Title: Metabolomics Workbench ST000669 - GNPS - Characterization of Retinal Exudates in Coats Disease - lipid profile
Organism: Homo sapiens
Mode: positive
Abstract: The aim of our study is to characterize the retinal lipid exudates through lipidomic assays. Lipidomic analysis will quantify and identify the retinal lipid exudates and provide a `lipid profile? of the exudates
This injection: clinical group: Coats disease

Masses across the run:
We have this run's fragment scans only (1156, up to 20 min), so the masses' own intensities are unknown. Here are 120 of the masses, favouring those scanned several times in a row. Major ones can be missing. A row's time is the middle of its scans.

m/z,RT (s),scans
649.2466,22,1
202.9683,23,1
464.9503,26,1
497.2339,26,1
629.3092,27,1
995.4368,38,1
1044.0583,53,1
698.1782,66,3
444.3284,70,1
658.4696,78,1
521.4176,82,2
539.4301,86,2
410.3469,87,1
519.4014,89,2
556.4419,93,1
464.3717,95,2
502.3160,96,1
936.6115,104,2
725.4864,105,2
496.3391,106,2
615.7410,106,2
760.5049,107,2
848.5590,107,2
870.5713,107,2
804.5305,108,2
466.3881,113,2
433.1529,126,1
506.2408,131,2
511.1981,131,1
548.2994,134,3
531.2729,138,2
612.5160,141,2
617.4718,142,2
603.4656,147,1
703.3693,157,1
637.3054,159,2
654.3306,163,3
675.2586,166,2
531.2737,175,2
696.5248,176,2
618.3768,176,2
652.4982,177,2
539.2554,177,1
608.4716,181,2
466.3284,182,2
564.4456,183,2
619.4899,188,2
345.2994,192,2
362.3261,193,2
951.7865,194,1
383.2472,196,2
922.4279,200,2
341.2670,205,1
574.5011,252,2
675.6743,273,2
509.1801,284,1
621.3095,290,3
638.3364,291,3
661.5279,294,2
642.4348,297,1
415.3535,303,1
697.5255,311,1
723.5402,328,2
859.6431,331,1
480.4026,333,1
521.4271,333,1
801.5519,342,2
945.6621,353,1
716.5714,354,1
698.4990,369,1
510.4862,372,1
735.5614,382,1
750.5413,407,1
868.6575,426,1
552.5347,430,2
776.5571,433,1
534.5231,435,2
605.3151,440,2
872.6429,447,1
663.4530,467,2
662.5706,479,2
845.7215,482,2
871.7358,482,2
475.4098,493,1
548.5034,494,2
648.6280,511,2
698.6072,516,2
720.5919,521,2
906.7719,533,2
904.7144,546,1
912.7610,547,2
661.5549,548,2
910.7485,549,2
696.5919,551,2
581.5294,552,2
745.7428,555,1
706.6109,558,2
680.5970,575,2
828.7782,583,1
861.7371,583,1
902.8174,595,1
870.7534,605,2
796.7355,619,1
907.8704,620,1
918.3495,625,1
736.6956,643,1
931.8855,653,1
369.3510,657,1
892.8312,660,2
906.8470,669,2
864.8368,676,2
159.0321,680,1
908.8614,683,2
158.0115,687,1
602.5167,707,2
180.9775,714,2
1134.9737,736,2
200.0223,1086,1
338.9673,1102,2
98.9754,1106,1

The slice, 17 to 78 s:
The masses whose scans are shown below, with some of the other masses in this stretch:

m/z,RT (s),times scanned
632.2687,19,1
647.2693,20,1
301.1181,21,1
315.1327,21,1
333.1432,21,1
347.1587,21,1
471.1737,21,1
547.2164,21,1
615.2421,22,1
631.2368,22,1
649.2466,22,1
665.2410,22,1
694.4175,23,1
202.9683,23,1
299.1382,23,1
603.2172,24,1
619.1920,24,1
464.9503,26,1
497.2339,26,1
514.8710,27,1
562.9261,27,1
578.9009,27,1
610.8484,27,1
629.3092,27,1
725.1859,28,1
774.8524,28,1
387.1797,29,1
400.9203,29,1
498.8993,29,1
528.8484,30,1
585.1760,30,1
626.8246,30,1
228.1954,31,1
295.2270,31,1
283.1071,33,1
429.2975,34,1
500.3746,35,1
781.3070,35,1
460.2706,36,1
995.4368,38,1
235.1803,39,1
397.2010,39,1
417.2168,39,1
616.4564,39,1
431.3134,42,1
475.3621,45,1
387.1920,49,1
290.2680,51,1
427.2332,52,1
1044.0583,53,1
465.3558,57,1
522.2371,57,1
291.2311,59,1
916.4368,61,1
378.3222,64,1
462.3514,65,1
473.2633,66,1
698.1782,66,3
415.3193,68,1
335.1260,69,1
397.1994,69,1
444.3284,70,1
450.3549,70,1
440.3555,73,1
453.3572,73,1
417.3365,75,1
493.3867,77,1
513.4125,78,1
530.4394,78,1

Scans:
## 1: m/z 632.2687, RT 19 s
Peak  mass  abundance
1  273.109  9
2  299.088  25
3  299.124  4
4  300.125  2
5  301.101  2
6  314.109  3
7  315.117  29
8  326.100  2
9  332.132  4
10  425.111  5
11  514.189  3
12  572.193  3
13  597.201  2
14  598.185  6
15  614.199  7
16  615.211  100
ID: Tentative composition C33H38N5O8+. This ion alone may not settle the call.

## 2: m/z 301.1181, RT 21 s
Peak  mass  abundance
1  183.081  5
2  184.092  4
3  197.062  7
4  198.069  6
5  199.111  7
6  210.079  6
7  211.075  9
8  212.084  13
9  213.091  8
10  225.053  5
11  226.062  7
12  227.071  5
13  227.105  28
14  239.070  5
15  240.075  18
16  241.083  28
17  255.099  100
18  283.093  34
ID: Ion formula C16H17N2O4+; adduct and structure open. A better scan would help confirm this.

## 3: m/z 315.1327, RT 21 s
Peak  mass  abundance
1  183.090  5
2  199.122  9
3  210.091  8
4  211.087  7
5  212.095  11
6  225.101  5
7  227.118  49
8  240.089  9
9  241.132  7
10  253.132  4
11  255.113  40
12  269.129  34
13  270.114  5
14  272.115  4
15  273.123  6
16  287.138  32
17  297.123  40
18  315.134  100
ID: Ion formula C17H19N2O4+; adduct and structure open. (p = 1.00).
Peak assignments:
315.134: C17H19N2O4+ precursor
297.123: C17H17N2O3+ (loss of H2O)
287.138: C16H19N2O3+ (loss of CO)
273.123: C15H17N2O3+ (loss of C2H2O)
270.114: C16H16NO3+ (loss of CH3NO)
269.129: C16H17N2O2+ (loss of CH2O2)
255.113: C15H15N2O2+ (loss of C2H4O2)
253.132: C16H17N2O+ (loss of CH2O3)
240.089: C14H12N2O2+•
227.118: C14H15N2O+ (loss of C3H4O3)
225.101: C14H13N2O+ (loss of C3H6O3)
212.095: C13H12N2O+•
211.087: C13H11N2O+
210.091: C14H12NO+
199.122: C13H15N2+

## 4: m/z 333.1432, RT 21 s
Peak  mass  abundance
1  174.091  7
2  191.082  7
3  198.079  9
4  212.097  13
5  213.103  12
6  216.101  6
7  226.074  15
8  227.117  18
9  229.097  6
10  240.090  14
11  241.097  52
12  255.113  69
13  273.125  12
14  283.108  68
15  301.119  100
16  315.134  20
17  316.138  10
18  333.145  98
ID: C17H21N2O5+; most likely C17H20N2O5 as [M+H]+. No structure assigned. (p = 0.92).
Peak assignments:
333.145: C17H21N2O5+ precursor
315.134: C17H19N2O4+ (loss of H2O)
301.119: C16H17N2O4+ (loss of CH4O)
283.108: C16H15N2O3+
273.125: C15H17N2O3+ (loss of C2H4O2)
255.113: C15H15N2O2+ (loss of C2H6O3)
241.097: C14H13N2O2+ (loss of C3H8O3)
240.090: C14H12N2O2+•
229.097: C13H13N2O2+
227.117: C14H15N2O+
226.074: C13H10N2O2+•
216.101: C13H14NO2+
213.103: C13H13N2O+
191.082: C10H11N2O2+
174.091: C11H12NO+

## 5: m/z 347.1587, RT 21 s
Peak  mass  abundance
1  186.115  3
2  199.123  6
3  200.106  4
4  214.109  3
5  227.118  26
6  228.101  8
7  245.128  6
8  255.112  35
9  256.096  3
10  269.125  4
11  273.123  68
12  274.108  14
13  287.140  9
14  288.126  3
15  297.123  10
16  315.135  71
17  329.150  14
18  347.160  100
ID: Ion formula C18H23N2O5+; adduct and structure open. (p = 0.99).
Peak assignments:
347.160: C18H23N2O5+ precursor
329.150: C18H21N2O4+ (loss of H2O)
315.135: C17H19N2O4+ (loss of CH4O)
297.123: C17H17N2O3+
287.140: C16H19N2O3+ (loss of C2H4O2)
274.108: C15H16NO4+ (loss of C3H7NO)
273.123: C15H17N2O3+ (loss of C3H6O2)
256.096: C15H14NO3+ (loss of C3H9NO2)
255.112: C15H15N2O2+ (loss of C3H8O3)
245.128: C14H17N2O2+
228.101: C14H14NO2+
227.118: C14H15N2O+
200.106: C13H14NO+
199.123: C13H15N2+

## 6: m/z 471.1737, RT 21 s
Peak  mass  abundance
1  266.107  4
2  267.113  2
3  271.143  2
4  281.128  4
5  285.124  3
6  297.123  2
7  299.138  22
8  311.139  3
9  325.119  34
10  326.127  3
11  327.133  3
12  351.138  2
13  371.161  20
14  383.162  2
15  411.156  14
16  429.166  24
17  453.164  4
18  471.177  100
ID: Mass differences fit H2O to 453.164. Candidate ion formulas, none certain: C24H27N2O8+, score 0.28; C22H28N2NaO8+, score 0.19. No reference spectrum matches.

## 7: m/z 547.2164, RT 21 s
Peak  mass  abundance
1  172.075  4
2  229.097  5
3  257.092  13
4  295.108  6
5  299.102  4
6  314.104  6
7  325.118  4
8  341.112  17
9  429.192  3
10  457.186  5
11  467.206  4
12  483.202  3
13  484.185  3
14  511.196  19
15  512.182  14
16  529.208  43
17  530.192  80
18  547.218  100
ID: C29H31N4O7+; most likely C29H30N4O7 as [M+H]+. No structure assigned. (p = 0.80).
Peak assignments:
547.218: C29H31N4O7+ precursor
530.192: C29H28N3O7+ (loss of NH3)
529.208: C29H29N4O6+ (loss of H2O)
512.182: C29H26N3O6+ (loss of H2O + NH3)
511.196: C29H27N4O5+ (loss of 2 H2O)
483.202: C28H27N4O4+ (loss of CH2O2 + H2O)
457.186: C26H25N4O4+ (loss of C3H6O3)
341.112: C18H17N2O5+
325.118: C18H17N2O4+
314.104: C17H16NO5+
299.102: C16H15N2O4+
295.108: C17H15N2O3+
257.092: C14H13N2O3+
229.097: C13H13N2O2+
172.075: C11H10NO+

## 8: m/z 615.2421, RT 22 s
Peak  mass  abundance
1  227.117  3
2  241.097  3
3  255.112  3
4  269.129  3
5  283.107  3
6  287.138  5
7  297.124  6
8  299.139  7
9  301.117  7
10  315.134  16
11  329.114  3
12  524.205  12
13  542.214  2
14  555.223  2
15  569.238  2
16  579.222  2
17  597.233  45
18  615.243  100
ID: C33H35N4O8+; most likely C33H34N4O8 as [M+H]+. No structure assigned. (p = 0.94).
Peak assignments:
615.243: C33H35N4O8+ precursor
597.233: C33H33N4O7+ (loss of H2O)
579.222: C33H31N4O6+ (loss of 2 H2O)
569.238: C32H33N4O6+ (loss of CH2O2)
555.223: C31H31N4O6+ (loss of C2H4O2)
542.214: C32H32NO7+ (loss of CH3N3O)
329.114: C17H17N2O5+
315.134: C17H19N2O4+
301.117: C16H17N2O4+
299.139: C17H19N2O3+
297.124: C17H17N2O3+
287.138: C16H19N2O3+
283.107: C16H15N2O3+
269.129: C16H17N2O2+
255.112: C15H15N2O2+
241.097: C14H13N2O2+
227.117: C14H15N2O+

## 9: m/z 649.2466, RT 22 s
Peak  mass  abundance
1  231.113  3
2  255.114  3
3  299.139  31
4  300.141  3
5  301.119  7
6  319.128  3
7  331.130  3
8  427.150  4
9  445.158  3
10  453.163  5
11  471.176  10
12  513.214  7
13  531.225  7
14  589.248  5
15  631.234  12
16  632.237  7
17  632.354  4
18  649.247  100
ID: C33H37N4O10+; most likely C33H36N4O10 as [M+H]+. No structure assigned. (p = 0.89).
Peak assignments:
649.247: C33H37N4O10+ precursor
471.176: C24H27N2O8+
427.150: C22H23N2O7+
331.130: C17H19N2O5+
319.128: C16H19N2O5+
301.119: C16H17N2O4+
299.139: C17H19N2O3+
255.114: C15H15N2O2+
231.113: C13H15N2O2+

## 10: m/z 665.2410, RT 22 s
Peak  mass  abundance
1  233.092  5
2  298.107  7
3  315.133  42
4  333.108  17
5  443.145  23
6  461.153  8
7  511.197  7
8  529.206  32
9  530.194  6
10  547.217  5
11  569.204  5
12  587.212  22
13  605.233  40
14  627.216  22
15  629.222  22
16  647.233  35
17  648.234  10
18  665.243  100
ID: Mass differences fit H2O to 647.233, 2 H2O to 629.222. Formula: undetermined. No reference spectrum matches.

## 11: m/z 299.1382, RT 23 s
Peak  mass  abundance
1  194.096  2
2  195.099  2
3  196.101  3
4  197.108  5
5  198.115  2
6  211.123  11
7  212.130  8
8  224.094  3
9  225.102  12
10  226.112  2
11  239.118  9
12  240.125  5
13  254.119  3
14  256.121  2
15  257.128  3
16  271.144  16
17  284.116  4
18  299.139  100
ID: Ion formula C17H19N2O3+; adduct and structure open. (p = 0.99).
Peak assignments:
299.139: C17H19N2O3+ precursor
284.116: C16H16N2O3+•
271.144: C16H19N2O2+ (loss of CO)
257.128: C15H17N2O2+ (loss of C2H2O)
256.121: C15H16N2O2+•
254.119: C16H16NO2+ (loss of CH3NO)
240.125: C15H16N2O+•
239.118: C15H15N2O+ (loss of C2H4O2)
225.102: C14H13N2O+ (loss of C3H6O2)
224.094: C14H12N2O+•
212.130: C14H16N2+•
211.123: C14H15N2+ (loss of C3H4O3)
198.115: C13H14N2+•
197.108: C13H13N2+
196.101: C13H12N2+•
194.096: C14H12N+

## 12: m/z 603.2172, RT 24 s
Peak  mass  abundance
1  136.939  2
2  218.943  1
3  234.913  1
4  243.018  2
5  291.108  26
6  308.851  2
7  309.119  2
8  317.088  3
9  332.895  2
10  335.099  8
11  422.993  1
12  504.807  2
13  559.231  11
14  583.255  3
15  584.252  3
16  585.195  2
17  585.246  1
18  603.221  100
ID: Tentative composition C33H32N4NaO6+. This ion alone may not settle the call. (p = 0.53).
Peak assignments:
603.221: C33H32N4NaO6+ precursor
559.231: C32H32N4NaO4+ (loss of CO2)

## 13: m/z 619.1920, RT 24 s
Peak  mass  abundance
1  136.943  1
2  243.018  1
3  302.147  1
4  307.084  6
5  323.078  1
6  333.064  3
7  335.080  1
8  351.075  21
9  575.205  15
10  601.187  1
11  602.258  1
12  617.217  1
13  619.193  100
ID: Tentative composition C33H32KN4O6+. This ion alone may not settle the call. (p = 0.51).
Peak assignments:
619.193: C33H32KN4O6+ precursor
601.187: C33H30KN4O5+ (loss of H2O)
575.205: C32H32KN4O4+ (loss of CO2)

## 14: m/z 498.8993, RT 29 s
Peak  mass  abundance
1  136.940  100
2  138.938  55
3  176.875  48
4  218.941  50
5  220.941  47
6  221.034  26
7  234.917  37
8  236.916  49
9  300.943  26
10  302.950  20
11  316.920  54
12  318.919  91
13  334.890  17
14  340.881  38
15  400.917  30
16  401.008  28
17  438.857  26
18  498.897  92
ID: Reads as salt cluster ion. (p = 0.80)

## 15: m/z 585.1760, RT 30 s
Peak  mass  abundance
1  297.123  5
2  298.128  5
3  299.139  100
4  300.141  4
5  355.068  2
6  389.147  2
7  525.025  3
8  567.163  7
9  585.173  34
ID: Candidate ion formulas, none certain: C21H33N2O17+, score 0.23. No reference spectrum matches.

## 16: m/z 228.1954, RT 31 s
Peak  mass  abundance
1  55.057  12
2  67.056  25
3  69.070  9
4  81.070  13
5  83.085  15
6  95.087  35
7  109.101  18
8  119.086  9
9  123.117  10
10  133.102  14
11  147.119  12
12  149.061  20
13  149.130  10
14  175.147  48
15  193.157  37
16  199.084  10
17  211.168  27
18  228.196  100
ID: Ion formula C13H26NO2+; adduct and structure open.

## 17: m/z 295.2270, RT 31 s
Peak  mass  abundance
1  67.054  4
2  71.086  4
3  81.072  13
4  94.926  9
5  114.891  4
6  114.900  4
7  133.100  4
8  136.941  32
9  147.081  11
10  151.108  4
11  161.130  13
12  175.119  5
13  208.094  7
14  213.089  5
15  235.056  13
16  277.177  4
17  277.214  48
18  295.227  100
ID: Ion formula C18H31O3+; adduct and structure open.

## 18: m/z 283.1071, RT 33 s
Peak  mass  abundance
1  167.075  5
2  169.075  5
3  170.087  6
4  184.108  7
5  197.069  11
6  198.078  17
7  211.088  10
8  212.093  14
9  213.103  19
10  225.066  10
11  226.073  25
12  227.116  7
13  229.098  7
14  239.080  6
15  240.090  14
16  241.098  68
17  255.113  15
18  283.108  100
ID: Ion formula C16H15N2O3+; adduct and structure open. (p = 0.99).
Peak assignments:
283.108: C16H15N2O3+ precursor
255.113: C15H15N2O2+ (loss of CO)
241.098: C14H13N2O2+ (loss of C2H2O)
240.090: C14H12N2O2+•
239.080: C14H11N2O2+ (loss of C2H4O)
229.098: C13H13N2O2+ (loss of C3H2O)
227.116: C14H15N2O+ (loss of C2O2)
226.073: C13H10N2O2+•
225.066: C13H9N2O2+ (loss of C3H6O)
213.103: C13H13N2O+ (loss of C3H2O2)
212.093: C13H12N2O+•
211.088: C13H11N2O+ (loss of C3H4O2)
198.078: C12H10N2O+•
169.075: C11H9N2+

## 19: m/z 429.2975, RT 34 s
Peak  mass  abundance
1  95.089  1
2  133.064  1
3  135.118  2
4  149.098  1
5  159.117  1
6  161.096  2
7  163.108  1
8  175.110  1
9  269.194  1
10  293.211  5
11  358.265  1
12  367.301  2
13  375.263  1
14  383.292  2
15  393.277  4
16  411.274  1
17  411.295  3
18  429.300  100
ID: Ion formula C27H41O4+; adduct and structure open. (p = 0.91).
Peak assignments:
429.300: C27H41O4+ precursor
393.277: C27H37O2+ (loss of 2 H2O)
383.292: C26H39O2+ (loss of CH2O2)
367.301: C26H39O+ (loss of CH2O3)
358.265: C27H34+•
293.211: C18H29O3+
161.096: C11H13O+
159.117: C12H15+
135.118: C10H15+
133.064: C9H9O+

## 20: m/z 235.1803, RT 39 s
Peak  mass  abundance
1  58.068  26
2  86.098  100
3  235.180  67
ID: Tentative composition C14H23N2O+. A better scan would help confirm this.

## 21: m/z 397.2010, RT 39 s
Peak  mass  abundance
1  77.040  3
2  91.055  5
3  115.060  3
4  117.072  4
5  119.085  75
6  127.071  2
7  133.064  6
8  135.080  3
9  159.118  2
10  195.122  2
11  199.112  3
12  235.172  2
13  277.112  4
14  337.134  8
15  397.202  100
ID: Ion formula C24H29O5+; adduct and structure open. (p = 0.96).
Candidates for C24H30O6 [M+H-H2O]+, with the chance of each:
Dimethyldibenzylidene sorbitol, Cc1ccc(C2OC3COC(c4ccc(C)c(C)c4)OC3C(C(O)CO)O2)cc1C: 21%
Cc1ccc(C)c(C2OC3COC(c4cc(C)ccc4C)OC3C(C(O)CO)O2)c1: 7%
none of these: 72%
Peak assignments:
397.202: C24H29O5+ precursor
199.112: C14H15O+
119.085: C9H11+
91.055: C7H7+

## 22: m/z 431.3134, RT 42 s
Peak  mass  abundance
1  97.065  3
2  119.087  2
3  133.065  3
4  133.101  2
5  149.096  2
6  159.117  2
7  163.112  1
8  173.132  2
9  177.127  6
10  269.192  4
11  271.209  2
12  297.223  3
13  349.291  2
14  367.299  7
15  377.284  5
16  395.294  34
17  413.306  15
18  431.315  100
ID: C27H42O4, [M+H]+: C12CCC3(C)C(C(C)CCCC(C)C(=O)O)CCC3C1C(O)CC1=CC(=O)CCC12C or an isomer (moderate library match). The spectrum does not separate it from CC(CCCC(C)C1CCC2C3C(O)C=C4CC(=O)CCC4(C)C3CCC12C)C(=O)O.
Peak assignments:
431.315: C27H43O4+ precursor
413.306: C27H41O3+ (loss of H2O)
395.294: C27H39O2+ (loss of 2 H2O)
377.284: C27H37O+ (loss of 3 H2O)
367.299: C26H39O+ (loss of CH2O2 + H2O)
297.223: C21H29O+
177.127: C12H17O+
173.132: C13H17+
163.112: C11H15O+
159.117: C12H15+
149.096: C10H13O+
133.101: C10H13+
97.065: C6H9O+

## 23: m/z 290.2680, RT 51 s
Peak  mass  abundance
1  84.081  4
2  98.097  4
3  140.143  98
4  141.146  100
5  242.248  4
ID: Tentative composition C16H36NO3+.

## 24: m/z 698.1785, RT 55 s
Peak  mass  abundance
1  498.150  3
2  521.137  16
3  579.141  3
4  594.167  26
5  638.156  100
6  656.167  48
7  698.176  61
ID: Mass differences fit C2H2O to 656.167, C2H4O2 to 638.156. Formula: undetermined. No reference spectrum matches.

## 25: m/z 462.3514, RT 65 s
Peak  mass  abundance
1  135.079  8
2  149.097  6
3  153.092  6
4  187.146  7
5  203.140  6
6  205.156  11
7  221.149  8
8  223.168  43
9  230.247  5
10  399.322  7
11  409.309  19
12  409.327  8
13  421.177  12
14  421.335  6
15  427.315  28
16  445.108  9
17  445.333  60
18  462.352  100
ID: Mass differences fit H2O + NH3 to 427.315. Formula: undetermined. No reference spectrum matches.

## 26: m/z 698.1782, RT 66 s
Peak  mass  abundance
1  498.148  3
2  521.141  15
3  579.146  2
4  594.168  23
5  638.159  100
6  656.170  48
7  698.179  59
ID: Mass differences fit C2H2O to 656.170, C2H4O2 to 638.159. Formula: undetermined. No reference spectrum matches.

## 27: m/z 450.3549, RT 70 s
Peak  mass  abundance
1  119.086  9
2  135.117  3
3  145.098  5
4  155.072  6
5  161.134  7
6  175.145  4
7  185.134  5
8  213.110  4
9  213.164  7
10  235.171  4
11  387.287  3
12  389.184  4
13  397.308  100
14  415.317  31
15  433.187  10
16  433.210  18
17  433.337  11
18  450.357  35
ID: Mass differences fit H2O + NH3 to 415.317. Small ions: 119.086 C9H11+. Formula: undetermined. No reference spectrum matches.

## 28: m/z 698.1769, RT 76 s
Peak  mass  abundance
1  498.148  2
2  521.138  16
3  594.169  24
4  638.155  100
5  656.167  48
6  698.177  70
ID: Mass differences fit C2H2O to 656.167, C2H4O2 to 638.155. Candidate ion formulas, none certain: C26H36NO21+, score 0.15. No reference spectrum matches.

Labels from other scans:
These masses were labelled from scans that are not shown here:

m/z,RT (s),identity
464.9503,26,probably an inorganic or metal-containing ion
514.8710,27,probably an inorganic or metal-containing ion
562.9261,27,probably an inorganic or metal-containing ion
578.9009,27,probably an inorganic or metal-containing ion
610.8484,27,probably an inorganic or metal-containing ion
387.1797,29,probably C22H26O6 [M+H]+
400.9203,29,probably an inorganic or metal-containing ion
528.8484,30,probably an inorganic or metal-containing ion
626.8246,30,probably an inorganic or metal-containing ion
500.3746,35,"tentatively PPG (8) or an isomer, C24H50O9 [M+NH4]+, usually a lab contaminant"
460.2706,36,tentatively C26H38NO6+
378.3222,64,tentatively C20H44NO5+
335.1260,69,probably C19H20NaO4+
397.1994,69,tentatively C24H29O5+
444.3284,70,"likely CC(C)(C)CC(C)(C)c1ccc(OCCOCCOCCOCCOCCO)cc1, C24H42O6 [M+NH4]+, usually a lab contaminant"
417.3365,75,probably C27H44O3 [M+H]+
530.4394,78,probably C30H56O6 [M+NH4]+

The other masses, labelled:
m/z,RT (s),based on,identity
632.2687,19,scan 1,tentatively C33H38N5O8+
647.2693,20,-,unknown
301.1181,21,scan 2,probably C16H17N2O4+
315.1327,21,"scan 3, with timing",probably [M+H-H2O]+ of the molecule that gives 333.1432 (C17H20N2O5)
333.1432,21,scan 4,probably C17H20N2O5 [M+H]+
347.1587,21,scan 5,C18H23N2O5+
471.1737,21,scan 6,unknown
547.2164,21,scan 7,probably C29H30N4O7 [M+H]+
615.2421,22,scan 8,probably C33H34N4O8 [M+H]+
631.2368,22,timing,probably [M+H-H2O]+ of the molecule that gives 649.2466 (C33H36N4O10)
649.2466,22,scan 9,probably C33H36N4O10 [M+H]+
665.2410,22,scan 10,unknown
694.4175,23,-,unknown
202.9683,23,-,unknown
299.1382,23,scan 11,C17H19N2O3+
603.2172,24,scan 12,tentatively C33H32N4NaO6+
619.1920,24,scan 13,tentatively C33H32KN4O6+
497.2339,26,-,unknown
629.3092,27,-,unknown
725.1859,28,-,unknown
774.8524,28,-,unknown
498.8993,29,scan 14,probably a salt cluster ion
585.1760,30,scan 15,unknown
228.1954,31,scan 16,probably C13H26NO2+
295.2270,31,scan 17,probably C18H31O3+
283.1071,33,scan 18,C16H15N2O3+
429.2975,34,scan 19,C27H41O4+
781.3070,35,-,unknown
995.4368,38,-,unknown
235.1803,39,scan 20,tentatively C14H23N2O+
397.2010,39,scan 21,C24H29O5+
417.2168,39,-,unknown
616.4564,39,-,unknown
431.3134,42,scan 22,"tentatively CC(CCCC(C)C1CCC2C3C(O)CC4=CC(=O)CCC4(C)C3CCC12C)C(=O)O or an isomer, C27H42O4 [M+H]+"
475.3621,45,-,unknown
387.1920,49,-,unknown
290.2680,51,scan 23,tentatively C16H36NO3+
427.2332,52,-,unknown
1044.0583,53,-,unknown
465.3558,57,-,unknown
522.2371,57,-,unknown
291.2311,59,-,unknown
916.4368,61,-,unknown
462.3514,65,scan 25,unknown
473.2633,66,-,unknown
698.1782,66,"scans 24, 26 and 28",unknown
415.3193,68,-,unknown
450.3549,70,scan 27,unknown
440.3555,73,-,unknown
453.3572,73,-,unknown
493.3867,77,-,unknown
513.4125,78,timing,probably [M+H]+ of the molecule that gives 530.4394 (C30H56O6)

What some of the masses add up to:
- At 21 s, 2 masses probably come from one molecule, C17H20N2O5: 333.1432 [M+H]+ and 315.1327 [M+H-H2O]+.
- At 22 s, 2 masses probably come from one molecule, C33H36N4O10: 649.2466 [M+H]+ and 631.2368 [M+H-H2O]+.
- At 78 s, 2 masses probably come from one molecule, C30H56O6: 530.4394 [M+NH4]+ and 513.4125 [M+H]+.